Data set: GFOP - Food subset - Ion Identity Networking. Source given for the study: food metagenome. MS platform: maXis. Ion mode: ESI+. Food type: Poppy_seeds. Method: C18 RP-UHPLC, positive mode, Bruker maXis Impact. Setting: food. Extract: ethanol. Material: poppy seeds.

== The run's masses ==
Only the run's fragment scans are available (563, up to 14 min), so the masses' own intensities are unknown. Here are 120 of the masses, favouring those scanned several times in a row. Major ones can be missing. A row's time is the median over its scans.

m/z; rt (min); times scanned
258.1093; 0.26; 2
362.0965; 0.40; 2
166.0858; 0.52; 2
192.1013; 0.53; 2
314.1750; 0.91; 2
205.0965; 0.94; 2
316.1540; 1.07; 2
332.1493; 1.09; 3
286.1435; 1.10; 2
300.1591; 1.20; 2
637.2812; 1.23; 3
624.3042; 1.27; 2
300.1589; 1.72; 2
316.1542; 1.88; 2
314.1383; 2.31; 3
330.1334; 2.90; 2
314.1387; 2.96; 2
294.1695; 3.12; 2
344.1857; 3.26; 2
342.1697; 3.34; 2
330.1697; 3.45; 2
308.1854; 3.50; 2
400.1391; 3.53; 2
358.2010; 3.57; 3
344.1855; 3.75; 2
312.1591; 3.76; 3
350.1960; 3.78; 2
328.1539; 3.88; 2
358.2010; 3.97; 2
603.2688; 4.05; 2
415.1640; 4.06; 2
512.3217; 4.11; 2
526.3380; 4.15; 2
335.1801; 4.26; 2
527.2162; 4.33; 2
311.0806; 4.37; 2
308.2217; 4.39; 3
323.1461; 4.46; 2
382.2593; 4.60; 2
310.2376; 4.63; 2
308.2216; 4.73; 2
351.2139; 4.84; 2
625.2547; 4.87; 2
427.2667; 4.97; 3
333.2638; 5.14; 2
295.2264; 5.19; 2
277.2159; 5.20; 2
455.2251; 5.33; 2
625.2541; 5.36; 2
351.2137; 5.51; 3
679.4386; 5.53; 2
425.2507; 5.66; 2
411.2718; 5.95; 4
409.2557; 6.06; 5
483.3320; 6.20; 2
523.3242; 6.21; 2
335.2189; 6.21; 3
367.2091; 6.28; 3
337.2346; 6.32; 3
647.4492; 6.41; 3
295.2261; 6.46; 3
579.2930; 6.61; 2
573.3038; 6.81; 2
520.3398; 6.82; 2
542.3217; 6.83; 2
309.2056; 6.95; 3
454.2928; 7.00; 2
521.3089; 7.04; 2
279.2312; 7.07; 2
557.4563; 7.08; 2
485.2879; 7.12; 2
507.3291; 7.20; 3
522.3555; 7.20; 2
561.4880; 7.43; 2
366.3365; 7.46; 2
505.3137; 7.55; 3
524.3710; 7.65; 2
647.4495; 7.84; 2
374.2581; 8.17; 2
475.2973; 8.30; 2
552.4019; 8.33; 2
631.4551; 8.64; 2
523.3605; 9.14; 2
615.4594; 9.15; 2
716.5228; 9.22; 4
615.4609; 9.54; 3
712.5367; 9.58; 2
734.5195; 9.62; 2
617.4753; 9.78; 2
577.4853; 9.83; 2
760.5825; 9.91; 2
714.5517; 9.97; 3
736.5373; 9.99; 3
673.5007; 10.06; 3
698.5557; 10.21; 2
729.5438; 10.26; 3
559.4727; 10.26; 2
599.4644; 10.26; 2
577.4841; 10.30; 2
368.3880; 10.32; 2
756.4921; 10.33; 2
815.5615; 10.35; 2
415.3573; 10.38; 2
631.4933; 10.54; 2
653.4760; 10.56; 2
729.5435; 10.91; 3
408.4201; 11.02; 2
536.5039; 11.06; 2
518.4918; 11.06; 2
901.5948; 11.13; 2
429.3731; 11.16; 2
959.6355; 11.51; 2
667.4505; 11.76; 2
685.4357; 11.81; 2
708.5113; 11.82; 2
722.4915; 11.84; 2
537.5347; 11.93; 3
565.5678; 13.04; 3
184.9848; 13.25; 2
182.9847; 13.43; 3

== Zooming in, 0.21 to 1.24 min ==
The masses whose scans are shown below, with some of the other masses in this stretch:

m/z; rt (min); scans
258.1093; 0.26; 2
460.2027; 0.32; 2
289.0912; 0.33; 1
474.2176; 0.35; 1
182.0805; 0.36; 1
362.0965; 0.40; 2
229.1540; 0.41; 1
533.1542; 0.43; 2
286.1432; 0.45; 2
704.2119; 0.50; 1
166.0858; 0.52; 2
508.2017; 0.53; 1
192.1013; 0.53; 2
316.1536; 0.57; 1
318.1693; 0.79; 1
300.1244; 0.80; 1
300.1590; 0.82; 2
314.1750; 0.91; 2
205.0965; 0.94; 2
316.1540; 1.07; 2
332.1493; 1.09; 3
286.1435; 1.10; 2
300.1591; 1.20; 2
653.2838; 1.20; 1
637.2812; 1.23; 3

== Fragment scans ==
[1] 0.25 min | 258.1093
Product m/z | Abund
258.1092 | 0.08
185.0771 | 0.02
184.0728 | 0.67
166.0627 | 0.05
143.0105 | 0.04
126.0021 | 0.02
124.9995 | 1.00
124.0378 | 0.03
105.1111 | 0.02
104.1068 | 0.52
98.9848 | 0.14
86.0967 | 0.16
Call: Neutral formula C8H20NO6P ([M+H]+); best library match Glycero-3-phosphocholine, SMILES C[N+](C)(C)CCOP(=O)([O-])OCC(O)CO. Class: Lipids and lipid-like molecules / Glycerophospholipids.
Peak formulas, by exact mass:
- 86.0967 C5H12N+
- 98.9848 H4O4P+
- 104.1068 C5H14NO+ choline
- 124.9995 C2H6O4P+
- 166.0627 C5H13NO3P+
- 184.0728 C5H15NO4P+ phosphocholine head group
- 258.1092 C8H21NO6P+ precursor

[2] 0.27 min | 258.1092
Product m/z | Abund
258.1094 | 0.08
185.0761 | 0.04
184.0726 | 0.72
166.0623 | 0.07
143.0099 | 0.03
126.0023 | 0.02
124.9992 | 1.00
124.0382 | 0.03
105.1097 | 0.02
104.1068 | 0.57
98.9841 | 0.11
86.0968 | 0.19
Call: Glycero-3-phosphocholine, C8H20NO6P, [M+H]+, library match (level 2). SMILES C[N+](C)(C)CCOP(=O)([O-])OCC(O)CO. Compound class: Lipids and lipid-like molecules > Glycerophospholipids.
Peak formulas, by exact mass:
- 86.0968 C5H12N+
- 98.9841 H4O4P+
- 104.1068 C5H14NO+ choline
- 124.9992 C2H6O4P+
- 166.0623 C5H13NO3P+
- 184.0726 C5H15NO4P+ phosphocholine head group
- 258.1094 C8H21NO6P+ precursor

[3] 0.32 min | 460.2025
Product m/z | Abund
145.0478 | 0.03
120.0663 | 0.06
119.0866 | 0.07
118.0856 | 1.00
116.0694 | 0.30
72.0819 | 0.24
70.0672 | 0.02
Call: Low-mass fragments fit 118.0856 C5H12NO2+, 116.0694 C5H10NO2+. Formula: undetermined. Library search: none.

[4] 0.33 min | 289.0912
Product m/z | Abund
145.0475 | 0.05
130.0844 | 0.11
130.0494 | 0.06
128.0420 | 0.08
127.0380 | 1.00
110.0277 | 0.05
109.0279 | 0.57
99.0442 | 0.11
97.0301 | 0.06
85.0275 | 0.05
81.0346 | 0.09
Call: Composition C12H17O8+; not identified further.
Peak formulas, by exact mass:
- 85.0275 C4H5O2+
- 99.0442 C5H7O2+
- 109.0279 C6H5O2+
- 127.0380 C6H7O3+

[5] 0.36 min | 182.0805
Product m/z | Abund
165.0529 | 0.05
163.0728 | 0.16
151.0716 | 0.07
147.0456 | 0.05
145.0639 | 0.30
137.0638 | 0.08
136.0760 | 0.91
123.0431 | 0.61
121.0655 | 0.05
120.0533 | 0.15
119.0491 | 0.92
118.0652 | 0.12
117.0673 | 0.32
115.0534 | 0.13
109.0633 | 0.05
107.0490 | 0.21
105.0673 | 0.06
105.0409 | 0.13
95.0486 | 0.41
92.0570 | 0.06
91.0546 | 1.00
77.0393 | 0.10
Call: C9H11NO3, [M+H]+: Tyrosine or an isomer (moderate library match). NC(Cc1ccc(O)cc1)C(=O)O. Belongs to Carboxylic acids and derivatives.
Peak formulas, by exact mass:
- 77.0393 C6H5+
- 91.0546 C7H7+
- 95.0486 C6H7O+
- 107.0490 C7H7O+
- 118.0652 C8H8N+
- 119.0491 C8H7O+
- 123.0431 C7H7O2+
- 136.0760 C8H10NO+

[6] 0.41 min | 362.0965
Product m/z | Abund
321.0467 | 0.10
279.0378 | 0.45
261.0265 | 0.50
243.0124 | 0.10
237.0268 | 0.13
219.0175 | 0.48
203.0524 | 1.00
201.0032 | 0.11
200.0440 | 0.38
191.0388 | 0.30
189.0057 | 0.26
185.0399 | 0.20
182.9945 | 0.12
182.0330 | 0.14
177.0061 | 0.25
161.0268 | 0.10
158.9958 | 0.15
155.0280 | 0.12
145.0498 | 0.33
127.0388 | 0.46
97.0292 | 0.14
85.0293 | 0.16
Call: Neutral losses: C6H10O5 to 200.0440, C6H12O6 to 182.0330. Low-mass fragments fit 127.0388 C6H7O3+. Formula: undetermined. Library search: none.

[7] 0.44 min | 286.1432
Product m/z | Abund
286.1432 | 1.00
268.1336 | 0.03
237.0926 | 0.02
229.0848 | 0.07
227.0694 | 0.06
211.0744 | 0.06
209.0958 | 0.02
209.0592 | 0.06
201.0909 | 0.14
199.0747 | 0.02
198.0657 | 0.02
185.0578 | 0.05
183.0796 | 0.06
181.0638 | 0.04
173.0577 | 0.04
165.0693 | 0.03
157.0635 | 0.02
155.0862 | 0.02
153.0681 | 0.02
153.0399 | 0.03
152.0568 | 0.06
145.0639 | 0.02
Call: Likely formula C17H19NO3 ([M+H]+, ion C17H20NO3+). Likely class: Morphinans.
Ranked candidates for C17H19NO3 [M+H]+:
- CN1CCC23c4c5ccc(O)c4CC1C2C=CC(O)C3O5 (0.06)
- CN1CCC2Cc3ccc(O)c4c3C13C2C=CC(O)C3O4 (0.06)
- CN1CCC23CC(O)C=CC2C1Cc1c3cc(O)c2c1O2 (0.05)
- none of these (0.83)
Peak formulas, by exact mass:
- 145.0639 C10H9O+
- 157.0635 C11H9O+
- 165.0693 C13H9+
- 181.0638 C13H9O+
- 183.0796 C13H11O+
- 199.0747 C13H11O2+
- 201.0909 C13H13O2+
- 209.0592 C14H9O2+
- 209.0958 C15H13O+
- 211.0744 C14H11O2+
- 227.0694 C14H11O3+
- 229.0848 C14H13O3+
- 268.1336 C17H18NO2+
- 286.1432 C17H20NO3+ precursor

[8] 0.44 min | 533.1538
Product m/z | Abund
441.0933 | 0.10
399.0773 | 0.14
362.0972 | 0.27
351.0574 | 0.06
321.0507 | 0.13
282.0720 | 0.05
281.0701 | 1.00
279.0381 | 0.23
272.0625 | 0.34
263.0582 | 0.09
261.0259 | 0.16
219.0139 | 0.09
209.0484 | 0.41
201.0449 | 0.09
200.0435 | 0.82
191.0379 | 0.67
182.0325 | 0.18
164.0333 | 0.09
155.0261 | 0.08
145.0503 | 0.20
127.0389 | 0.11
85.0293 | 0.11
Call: Neutral losses: C12H20O10 to 209.0484. Low-mass fragments fit 127.0389 C6H7O3+. Formula: undetermined. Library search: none.

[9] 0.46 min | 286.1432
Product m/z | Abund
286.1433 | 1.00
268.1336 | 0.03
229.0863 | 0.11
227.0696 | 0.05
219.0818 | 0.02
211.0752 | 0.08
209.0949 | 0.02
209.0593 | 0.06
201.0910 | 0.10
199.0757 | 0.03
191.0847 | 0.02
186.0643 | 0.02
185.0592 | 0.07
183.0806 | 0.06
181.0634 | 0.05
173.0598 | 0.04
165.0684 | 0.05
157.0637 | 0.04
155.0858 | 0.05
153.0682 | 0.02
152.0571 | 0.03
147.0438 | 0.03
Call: Likely formula C17H19NO3 ([M+H]+, ion C17H20NO3+). Likely class: Morphinans.
Peak formulas, by exact mass:
- 147.0438 C9H7O2+
- 155.0858 C12H11+
- 157.0637 C11H9O+
- 173.0598 C11H9O2+
- 181.0634 C13H9O+
- 183.0806 C13H11O+
- 185.0592 C12H9O2+
- 191.0847 C15H11+
- 199.0757 C13H11O2+
- 201.0910 C13H13O2+
- 209.0593 C14H9O2+
- 209.0949 C15H13O+
- 211.0752 C14H11O2+
- 227.0696 C14H11O3+
- 229.0863 C14H13O3+
- 268.1336 C17H18NO2+
- 286.1433 C17H20NO3+ precursor

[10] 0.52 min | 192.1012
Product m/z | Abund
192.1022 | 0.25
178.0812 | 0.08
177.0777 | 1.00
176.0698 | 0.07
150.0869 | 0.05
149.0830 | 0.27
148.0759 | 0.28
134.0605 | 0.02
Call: Composition C11H14NO2+; not identified further.
Peak formulas, by exact mass:
- 148.0759 C9H10NO+
- 149.0830 C9H11NO+•
- 176.0698 C10H10NO2+
- 177.0777 C10H11NO2+•
- 192.1022 C11H14NO2+ precursor

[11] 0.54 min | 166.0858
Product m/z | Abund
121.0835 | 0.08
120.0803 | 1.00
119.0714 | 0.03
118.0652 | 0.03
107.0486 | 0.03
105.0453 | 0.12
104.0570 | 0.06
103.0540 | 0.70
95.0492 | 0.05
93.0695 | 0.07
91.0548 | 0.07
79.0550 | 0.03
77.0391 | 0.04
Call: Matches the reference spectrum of Phenylalanine. Formula C9H11NO2, ion [M+H]+, structure NC(Cc1ccccc1)C(=O)O. (Organic acids and derivatives / Carboxylic acids and derivatives).
Peak formulas, by exact mass:
- 79.0550 C6H7+
- 91.0548 C7H7+ benzyl/tropylium
- 93.0695 C7H9+
- 95.0492 C6H7O+
- 103.0540 C8H7+
- 118.0652 C8H8N+
- 120.0803 C8H10N+ phenylalanine immonium

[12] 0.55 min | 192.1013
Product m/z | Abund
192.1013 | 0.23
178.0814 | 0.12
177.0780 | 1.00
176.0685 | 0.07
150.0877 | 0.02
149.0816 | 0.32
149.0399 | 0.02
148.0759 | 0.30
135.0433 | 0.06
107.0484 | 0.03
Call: Composition C11H14NO2+; not identified further.
Peak formulas, by exact mass:
- 135.0433 C8H7O2+
- 148.0759 C9H10NO+
- 177.0780 C10H11NO2+•
- 192.1013 C11H14NO2+ precursor

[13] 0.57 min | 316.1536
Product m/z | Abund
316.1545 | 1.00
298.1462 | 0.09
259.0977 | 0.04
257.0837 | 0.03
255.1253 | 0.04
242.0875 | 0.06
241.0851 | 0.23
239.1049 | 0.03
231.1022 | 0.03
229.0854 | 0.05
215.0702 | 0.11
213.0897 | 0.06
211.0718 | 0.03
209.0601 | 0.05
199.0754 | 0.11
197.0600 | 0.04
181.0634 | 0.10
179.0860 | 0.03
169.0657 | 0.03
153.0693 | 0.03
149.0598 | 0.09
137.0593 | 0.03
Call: Likely formula C18H21NO4 ([M+H]+, ion C18H22NO4+).
Ranked candidates for C18H21NO4 [M+H]+:
- COc1cc(O)c2c3c1OC1C(O)C=CC4C(C2)N(C)CCC341 (0.10)
- Cephalotaxine, COC1=CC23CCCN2CCc2cc4c(cc2C3C1O)OCO4 (0.07)
- COc1c(O)cc2c3c1OC1C(=O)CCC4C(C2)N(C)CCC314 (0.05)
- COc1cc2c3c(c1O)OC1C(O)C=CC4C(C2)N(C)CCC341 (0.05)
- COc1ccc2c(c1O)C13CCN(C)C(C2)C1CC(=O)C(=O)C3 (0.04)
- none of these (0.69)
Peak formulas, by exact mass:
- 137.0593 C8H9O2+
- 149.0598 C9H9O2+
- 153.0693 C12H9+
- 179.0860 C14H11+
- 181.0634 C13H9O+
- 197.0600 C13H9O2+
- 199.0754 C13H11O2+
- 213.0897 C14H13O2+
- 215.0702 C13H11O3+
- 229.0854 C14H13O3+
- 231.1022 C14H15O3+
- 239.1049 C16H15O2+
- 241.0851 C15H13O3+
- 255.1253 C16H17NO2+•
- 316.1545 C18H22NO4+ precursor

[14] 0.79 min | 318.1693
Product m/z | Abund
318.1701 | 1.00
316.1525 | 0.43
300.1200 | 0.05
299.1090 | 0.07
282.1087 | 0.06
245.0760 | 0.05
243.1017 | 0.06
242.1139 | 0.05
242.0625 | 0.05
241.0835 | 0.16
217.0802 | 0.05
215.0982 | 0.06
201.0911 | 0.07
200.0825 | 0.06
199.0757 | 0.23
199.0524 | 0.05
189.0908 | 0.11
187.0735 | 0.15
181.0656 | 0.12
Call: Ion formula probably C18H24NO4+.

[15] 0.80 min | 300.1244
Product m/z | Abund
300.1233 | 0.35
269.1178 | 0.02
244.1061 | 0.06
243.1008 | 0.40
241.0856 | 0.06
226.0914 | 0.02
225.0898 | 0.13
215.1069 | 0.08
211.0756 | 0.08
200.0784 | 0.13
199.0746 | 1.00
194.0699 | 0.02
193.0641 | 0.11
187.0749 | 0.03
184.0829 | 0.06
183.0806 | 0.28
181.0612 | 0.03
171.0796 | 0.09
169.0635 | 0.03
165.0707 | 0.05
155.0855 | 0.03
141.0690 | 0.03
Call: Ion formula probably C14H19FNO5+.
Peak formulas, by exact mass:
- 165.0707 C10H10FO+
- 171.0796 C12H11O+
- 199.0746 C13H11O2+
- 241.0856 C12H14FO4+
- 243.1008 C12H16FO4+
- 300.1233 C14H19FNO5+ precursor

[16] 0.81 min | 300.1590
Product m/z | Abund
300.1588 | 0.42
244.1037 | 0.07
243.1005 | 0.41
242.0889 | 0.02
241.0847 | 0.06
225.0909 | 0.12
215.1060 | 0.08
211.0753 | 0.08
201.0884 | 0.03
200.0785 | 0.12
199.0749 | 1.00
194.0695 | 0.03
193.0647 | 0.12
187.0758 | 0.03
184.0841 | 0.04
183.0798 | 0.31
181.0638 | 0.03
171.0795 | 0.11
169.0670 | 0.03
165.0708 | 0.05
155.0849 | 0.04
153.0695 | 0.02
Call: Tentative: Hydrocodone (C18H21NO3, [M+H]+), COc1ccc2c3c1OC1C(=O)CCC4C(C2)N(C)CCC314, or a close isomer. (Alkaloids and derivatives / Morphinans).
Peak formulas, by exact mass:
- 171.0795 C12H11O+
- 181.0638 C13H9O+
- 183.0798 C13H11O+
- 187.0758 C12H11O2+
- 199.0749 C13H11O2+
- 211.0753 C14H11O2+
- 215.1060 C14H15O2+
- 225.0909 C15H13O2+
- 241.0847 C15H13O3+
- 243.1005 C15H15O3+
- 300.1588 C18H22NO3+ precursor

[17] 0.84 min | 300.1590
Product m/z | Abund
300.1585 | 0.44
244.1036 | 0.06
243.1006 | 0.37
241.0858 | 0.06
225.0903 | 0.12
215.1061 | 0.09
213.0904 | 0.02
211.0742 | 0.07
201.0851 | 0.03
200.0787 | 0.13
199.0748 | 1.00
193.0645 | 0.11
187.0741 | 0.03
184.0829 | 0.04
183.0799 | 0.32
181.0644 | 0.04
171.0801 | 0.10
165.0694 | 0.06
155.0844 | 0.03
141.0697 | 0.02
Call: Tentative: Hydrocodone (C18H21NO3, [M+H]+), C1c2ccc(OC)c3c2C24CCN(C)C1C2CCC(=O)C4O3, or a close isomer. Belongs to Morphinans.
Peak formulas, by exact mass:
- 165.0694 C13H9+
- 171.0801 C12H11O+
- 181.0644 C13H9O+
- 183.0799 C13H11O+
- 187.0741 C12H11O2+
- 199.0748 C13H11O2+
- 211.0742 C14H11O2+
- 213.0904 C14H13O2+
- 215.1061 C14H15O2+
- 225.0903 C15H13O2+
- 241.0858 C15H13O3+
- 243.1006 C15H15O3+
- 300.1585 C18H22NO3+ precursor

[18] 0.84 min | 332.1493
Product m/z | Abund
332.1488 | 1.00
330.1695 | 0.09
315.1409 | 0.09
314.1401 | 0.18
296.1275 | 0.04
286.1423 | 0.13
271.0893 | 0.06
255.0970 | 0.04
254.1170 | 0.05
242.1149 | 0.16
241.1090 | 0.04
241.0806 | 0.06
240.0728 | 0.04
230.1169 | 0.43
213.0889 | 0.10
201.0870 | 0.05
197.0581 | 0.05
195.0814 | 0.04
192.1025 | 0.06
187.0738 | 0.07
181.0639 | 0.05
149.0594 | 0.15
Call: Composition C18H22NO5+; not identified further.
Ranked candidates for C18H21NO5 [M+H]+:
- Pretazettine, COC1C=CC23c4cc5c(cc4C(O)OC2CN(C)C3C1)OCO5 (0.27)
- COc1ccc2c3c1OC1C(=O)CC(O)C4(O)C(C2)N(C)CCC314 (0.21)
- COc1ccc2c3c1OC1C(=O)CCC4(O)C(C2)[N+](C)([O-])CCC314 (0.09)
- CN1CCC23c4c5ccc(CO)c4OC2C(=O)CC(O)C3(O)C1C5 (0.05)
- none of these (0.38)
Peak formulas, by exact mass:
- 149.0594 C9H9O2+
- 181.0639 C13H9O+
- 187.0738 C12H11O2+
- 192.1025 C11H14NO2+
- 197.0581 C13H9O2+
- 230.1169 C14H16NO2+
- 241.1090 C15H15NO2+•
- 242.1149 C12H18O5+•
- 254.1170 C16H16NO2+
- 286.1423 C17H20NO3+
- 296.1275 C18H18NO3+
- 332.1488 C18H22NO5+ precursor

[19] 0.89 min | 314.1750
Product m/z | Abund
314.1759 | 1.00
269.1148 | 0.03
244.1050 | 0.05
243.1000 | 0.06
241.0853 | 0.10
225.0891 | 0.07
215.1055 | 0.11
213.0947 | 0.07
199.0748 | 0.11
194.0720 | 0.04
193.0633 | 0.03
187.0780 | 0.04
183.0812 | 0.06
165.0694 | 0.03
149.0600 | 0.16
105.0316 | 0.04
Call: Ion formula probably C19H24NO3+.
Peak formulas, by exact mass:
- 149.0600 C9H9O2+
- 165.0694 C13H9+
- 194.0720 C14H10O+•
- 199.0748 C13H11O2+
- 215.1055 C14H15O2+
- 241.0853 C15H13O3+
- 243.1000 C15H15O3+
- 314.1759 C19H24NO3+ precursor

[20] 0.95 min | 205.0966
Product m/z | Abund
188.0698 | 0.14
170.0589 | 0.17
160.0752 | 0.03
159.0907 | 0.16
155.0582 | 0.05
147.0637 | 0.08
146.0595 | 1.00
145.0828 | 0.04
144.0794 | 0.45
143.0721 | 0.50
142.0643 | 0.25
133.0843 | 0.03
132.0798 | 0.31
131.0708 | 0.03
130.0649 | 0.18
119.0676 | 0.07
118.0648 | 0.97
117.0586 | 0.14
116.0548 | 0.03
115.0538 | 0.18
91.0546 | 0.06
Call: Tryptophan, C11H12N2O2, [M+H]+, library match (level 2). SMILES NC(Cc1c[nH]c2ccccc12)C(=O)O. Compound class: Indoles and derivatives.
Peak formulas, by exact mass:
- 91.0546 C7H7+
- 115.0538 C9H7+
- 118.0648 C8H8N+
- 130.0649 C9H8N+ indolylmethyl (quinolinium)
- 132.0798 C9H10N+
- 142.0643 C10H8N+
- 143.0721 C10H9N+•
- 146.0595 C9H8NO+
- 159.0907 C10H11N2+ tryptophan immonium
- 170.0589 C11H8NO+
- 188.0698 C11H10NO2+

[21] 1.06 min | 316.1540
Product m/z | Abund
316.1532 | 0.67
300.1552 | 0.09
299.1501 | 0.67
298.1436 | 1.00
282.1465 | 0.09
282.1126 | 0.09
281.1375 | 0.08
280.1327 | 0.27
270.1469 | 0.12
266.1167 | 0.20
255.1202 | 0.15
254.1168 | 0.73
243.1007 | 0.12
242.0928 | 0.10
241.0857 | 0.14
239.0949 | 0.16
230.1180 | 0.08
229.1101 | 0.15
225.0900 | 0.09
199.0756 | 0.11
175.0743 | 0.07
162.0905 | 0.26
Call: Composition C18H22NO4+; not identified further.
Peak formulas, by exact mass:
- 162.0905 C10H12NO+
- 175.0743 C11H11O2+
- 199.0756 C13H11O2+
- 225.0900 C15H13O2+
- 229.1101 C14H15NO2+•
- 230.1180 C14H16NO2+
- 241.0857 C15H13O3+
- 243.1007 C15H15O3+
- 254.1168 C16H16NO2+
- 266.1167 C17H16NO2+
- 270.1469 C17H20NO2+
- 280.1327 C18H18NO2+
- 282.1126 C17H16NO3+
- 298.1436 C18H20NO3+
- 299.1501 C18H21NO3+•
- 316.1532 C18H22NO4+ precursor

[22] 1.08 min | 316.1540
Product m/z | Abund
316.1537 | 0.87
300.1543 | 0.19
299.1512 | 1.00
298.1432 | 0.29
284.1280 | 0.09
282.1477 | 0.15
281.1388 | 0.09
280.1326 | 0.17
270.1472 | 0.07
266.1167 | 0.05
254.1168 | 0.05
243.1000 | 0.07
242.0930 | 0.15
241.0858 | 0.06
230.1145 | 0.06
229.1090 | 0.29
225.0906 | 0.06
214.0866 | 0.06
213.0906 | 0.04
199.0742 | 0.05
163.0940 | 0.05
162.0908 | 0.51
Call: Composition C18H22NO4+; not identified further.
Peak formulas, by exact mass:
- 162.0908 C10H12NO+
- 199.0742 C13H11O2+
- 213.0906 C14H13O2+
- 214.0866 C13H12NO2+
- 225.0906 C15H13O2+
- 229.1090 C14H15NO2+•
- 241.0858 C15H13O3+
- 242.0930 C15H14O3+•
- 243.1000 C15H15O3+
- 254.1168 C16H16NO2+
- 266.1167 C17H16NO2+
- 270.1472 C17H20NO2+
- 280.1326 C18H18NO2+
- 284.1280 C17H18NO3+
- 298.1432 C18H20NO3+
- 299.1512 C18H21NO3+•
- 316.1537 C18H22NO4+ precursor

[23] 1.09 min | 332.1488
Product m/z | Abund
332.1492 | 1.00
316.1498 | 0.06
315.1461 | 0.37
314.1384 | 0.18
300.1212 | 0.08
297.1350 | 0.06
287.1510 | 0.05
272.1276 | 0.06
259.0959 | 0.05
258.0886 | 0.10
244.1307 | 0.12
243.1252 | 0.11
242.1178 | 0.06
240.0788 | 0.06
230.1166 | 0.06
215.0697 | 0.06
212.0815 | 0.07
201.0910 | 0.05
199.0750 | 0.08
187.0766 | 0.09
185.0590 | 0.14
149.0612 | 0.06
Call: Likely formula C18H21NO5 ([M+H]+, ion C18H22NO5+).
Ranked candidates for C18H21NO5 [M+H]+:
- COc1ccc2c3c1OC1C(=O)CCC4(O)C(C2)[N+](C)([O-])CCC314 (0.11)
- none of these (0.89)
Peak formulas, by exact mass:
- 185.0590 C12H9O2+
- 199.0750 C13H11O2+
- 201.0910 C13H13O2+
- 212.0815 C14H12O2+•
- 215.0697 C13H11O3+
- 230.1166 C14H16NO2+
- 240.0788 C15H12O3+•
- 242.1178 C15H16NO2+
- 243.1252 C15H17NO2+•
- 258.0886 C15H14O4+•
- 259.0959 C15H15O4+
- 272.1276 C16H18NO3+
- 287.1510 C17H21NO3+•
- 297.1350 C18H19NO3+•
- 300.1212 C17H18NO4+
- 314.1384 C18H20NO4+
- 315.1461 C18H21NO4+•
- 332.1492 C18H22NO5+ precursor

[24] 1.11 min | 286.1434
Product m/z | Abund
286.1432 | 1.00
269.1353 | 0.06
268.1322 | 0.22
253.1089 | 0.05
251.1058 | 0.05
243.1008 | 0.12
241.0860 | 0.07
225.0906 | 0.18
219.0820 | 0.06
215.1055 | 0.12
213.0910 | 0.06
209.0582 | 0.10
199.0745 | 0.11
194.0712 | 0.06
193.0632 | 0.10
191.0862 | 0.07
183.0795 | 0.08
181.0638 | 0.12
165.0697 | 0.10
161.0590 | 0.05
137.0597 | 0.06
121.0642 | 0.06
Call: Level 3: C17H19NO3 | [M+H]+ | Norcodeine or isomer | COc1ccc2c3c1OC1C(O)C=CC4C(C2)NCCC341. Belongs to Alkaloids and derivatives > Morphinans.
Peak formulas, by exact mass:
- 121.0642 C8H9O+
- 137.0597 C8H9O2+
- 161.0590 C10H9O2+
- 165.0697 C13H9+
- 181.0638 C13H9O+
- 183.0795 C13H11O+
- 193.0632 C14H9O+
- 194.0712 C14H10O+•
- 199.0745 C13H11O2+
- 209.0582 C14H9O2+
- 213.0910 C14H13O2+
- 215.1055 C14H15O2+
- 225.0906 C15H13O2+
- 243.1008 C15H15O3+
- 251.1058 C17H15O2+
- 253.1089 C16H15NO2+•
- 268.1322 C17H18NO2+
- 286.1432 C17H20NO3+ precursor

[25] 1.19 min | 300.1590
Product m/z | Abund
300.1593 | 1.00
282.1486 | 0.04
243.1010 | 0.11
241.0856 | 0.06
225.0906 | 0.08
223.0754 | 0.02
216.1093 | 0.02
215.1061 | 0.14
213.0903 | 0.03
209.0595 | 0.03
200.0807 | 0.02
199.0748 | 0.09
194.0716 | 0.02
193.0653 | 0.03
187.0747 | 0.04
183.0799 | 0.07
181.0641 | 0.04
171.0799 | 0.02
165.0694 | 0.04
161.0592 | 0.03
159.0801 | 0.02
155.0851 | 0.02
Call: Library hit: Codeine; C18H21NO3; [M+H]+; COc1ccc2c3c1OC1C(O)C=CC4C(C2)N(C)CCC341. Belongs to Alkaloids and derivatives > Morphinans.
Peak formulas, by exact mass:
- 155.0851 C12H11+
- 159.0801 C11H11O+
- 161.0592 C10H9O2+
- 165.0694 C13H9+
- 171.0799 C12H11O+
- 181.0641 C13H9O+
- 183.0799 C13H11O+
- 187.0747 C12H11O2+
- 194.0716 C14H10O+•
- 199.0748 C13H11O2+
- 213.0903 C14H13O2+
- 215.1061 C14H15O2+
- 223.0754 C15H11O2+
- 225.0906 C15H13O2+
- 241.0856 C15H13O3+
- 243.1010 C15H15O3+
- 282.1486 C18H20NO2+
- 300.1593 C18H22NO3+ precursor

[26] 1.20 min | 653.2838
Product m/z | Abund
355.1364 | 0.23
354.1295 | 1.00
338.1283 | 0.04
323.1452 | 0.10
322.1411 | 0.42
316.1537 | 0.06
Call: Ion formula probably C38H41N2O8+.
Peak formulas, by exact mass:
- 316.1537 C18H22NO4+
- 322.1411 C17H22O6+•
- 354.1295 C17H22O8+•
- 355.1364 C17H23O8+

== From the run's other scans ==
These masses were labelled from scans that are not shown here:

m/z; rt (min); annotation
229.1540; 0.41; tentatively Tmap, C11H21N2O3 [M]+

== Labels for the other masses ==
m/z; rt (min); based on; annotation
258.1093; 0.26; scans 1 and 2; putatively Glycero-3-phosphocholine, C8H20NO6P [M+H]+
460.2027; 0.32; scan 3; unlabelled
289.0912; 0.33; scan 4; C12H17O8+
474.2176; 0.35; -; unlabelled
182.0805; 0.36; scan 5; tentatively Tyrosine or an isomer, C9H11NO3 [M+H]+
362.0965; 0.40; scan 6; unlabelled
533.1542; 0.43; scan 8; unlabelled
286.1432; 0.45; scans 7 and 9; probably C17H19NO3 [M+H]+
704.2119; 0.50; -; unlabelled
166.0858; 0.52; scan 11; putatively Phenylalanine, C9H11NO2 [M+H]+
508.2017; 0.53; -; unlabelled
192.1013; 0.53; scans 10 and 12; C11H14NO2+
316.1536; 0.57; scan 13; probably C18H21NO4 [M+H]+
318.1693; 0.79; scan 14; tentatively C18H24NO4+
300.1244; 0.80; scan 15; tentatively C14H19FNO5+
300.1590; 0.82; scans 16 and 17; tentatively Hydrocodone or an isomer, C18H21NO3 [M+H]+
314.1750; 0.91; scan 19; tentatively C19H24NO3+
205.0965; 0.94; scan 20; putatively Tryptophan, C11H12N2O2 [M+H]+
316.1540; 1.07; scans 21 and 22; C18H22NO4+
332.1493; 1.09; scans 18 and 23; probably C18H21NO5 [M+H]+
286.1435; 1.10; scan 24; tentatively Norcodeine or an isomer, C17H19NO3 [M+H]+
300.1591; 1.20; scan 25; putatively Codeine, C18H21NO3 [M+H]+
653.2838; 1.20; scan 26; tentatively C38H41N2O8+
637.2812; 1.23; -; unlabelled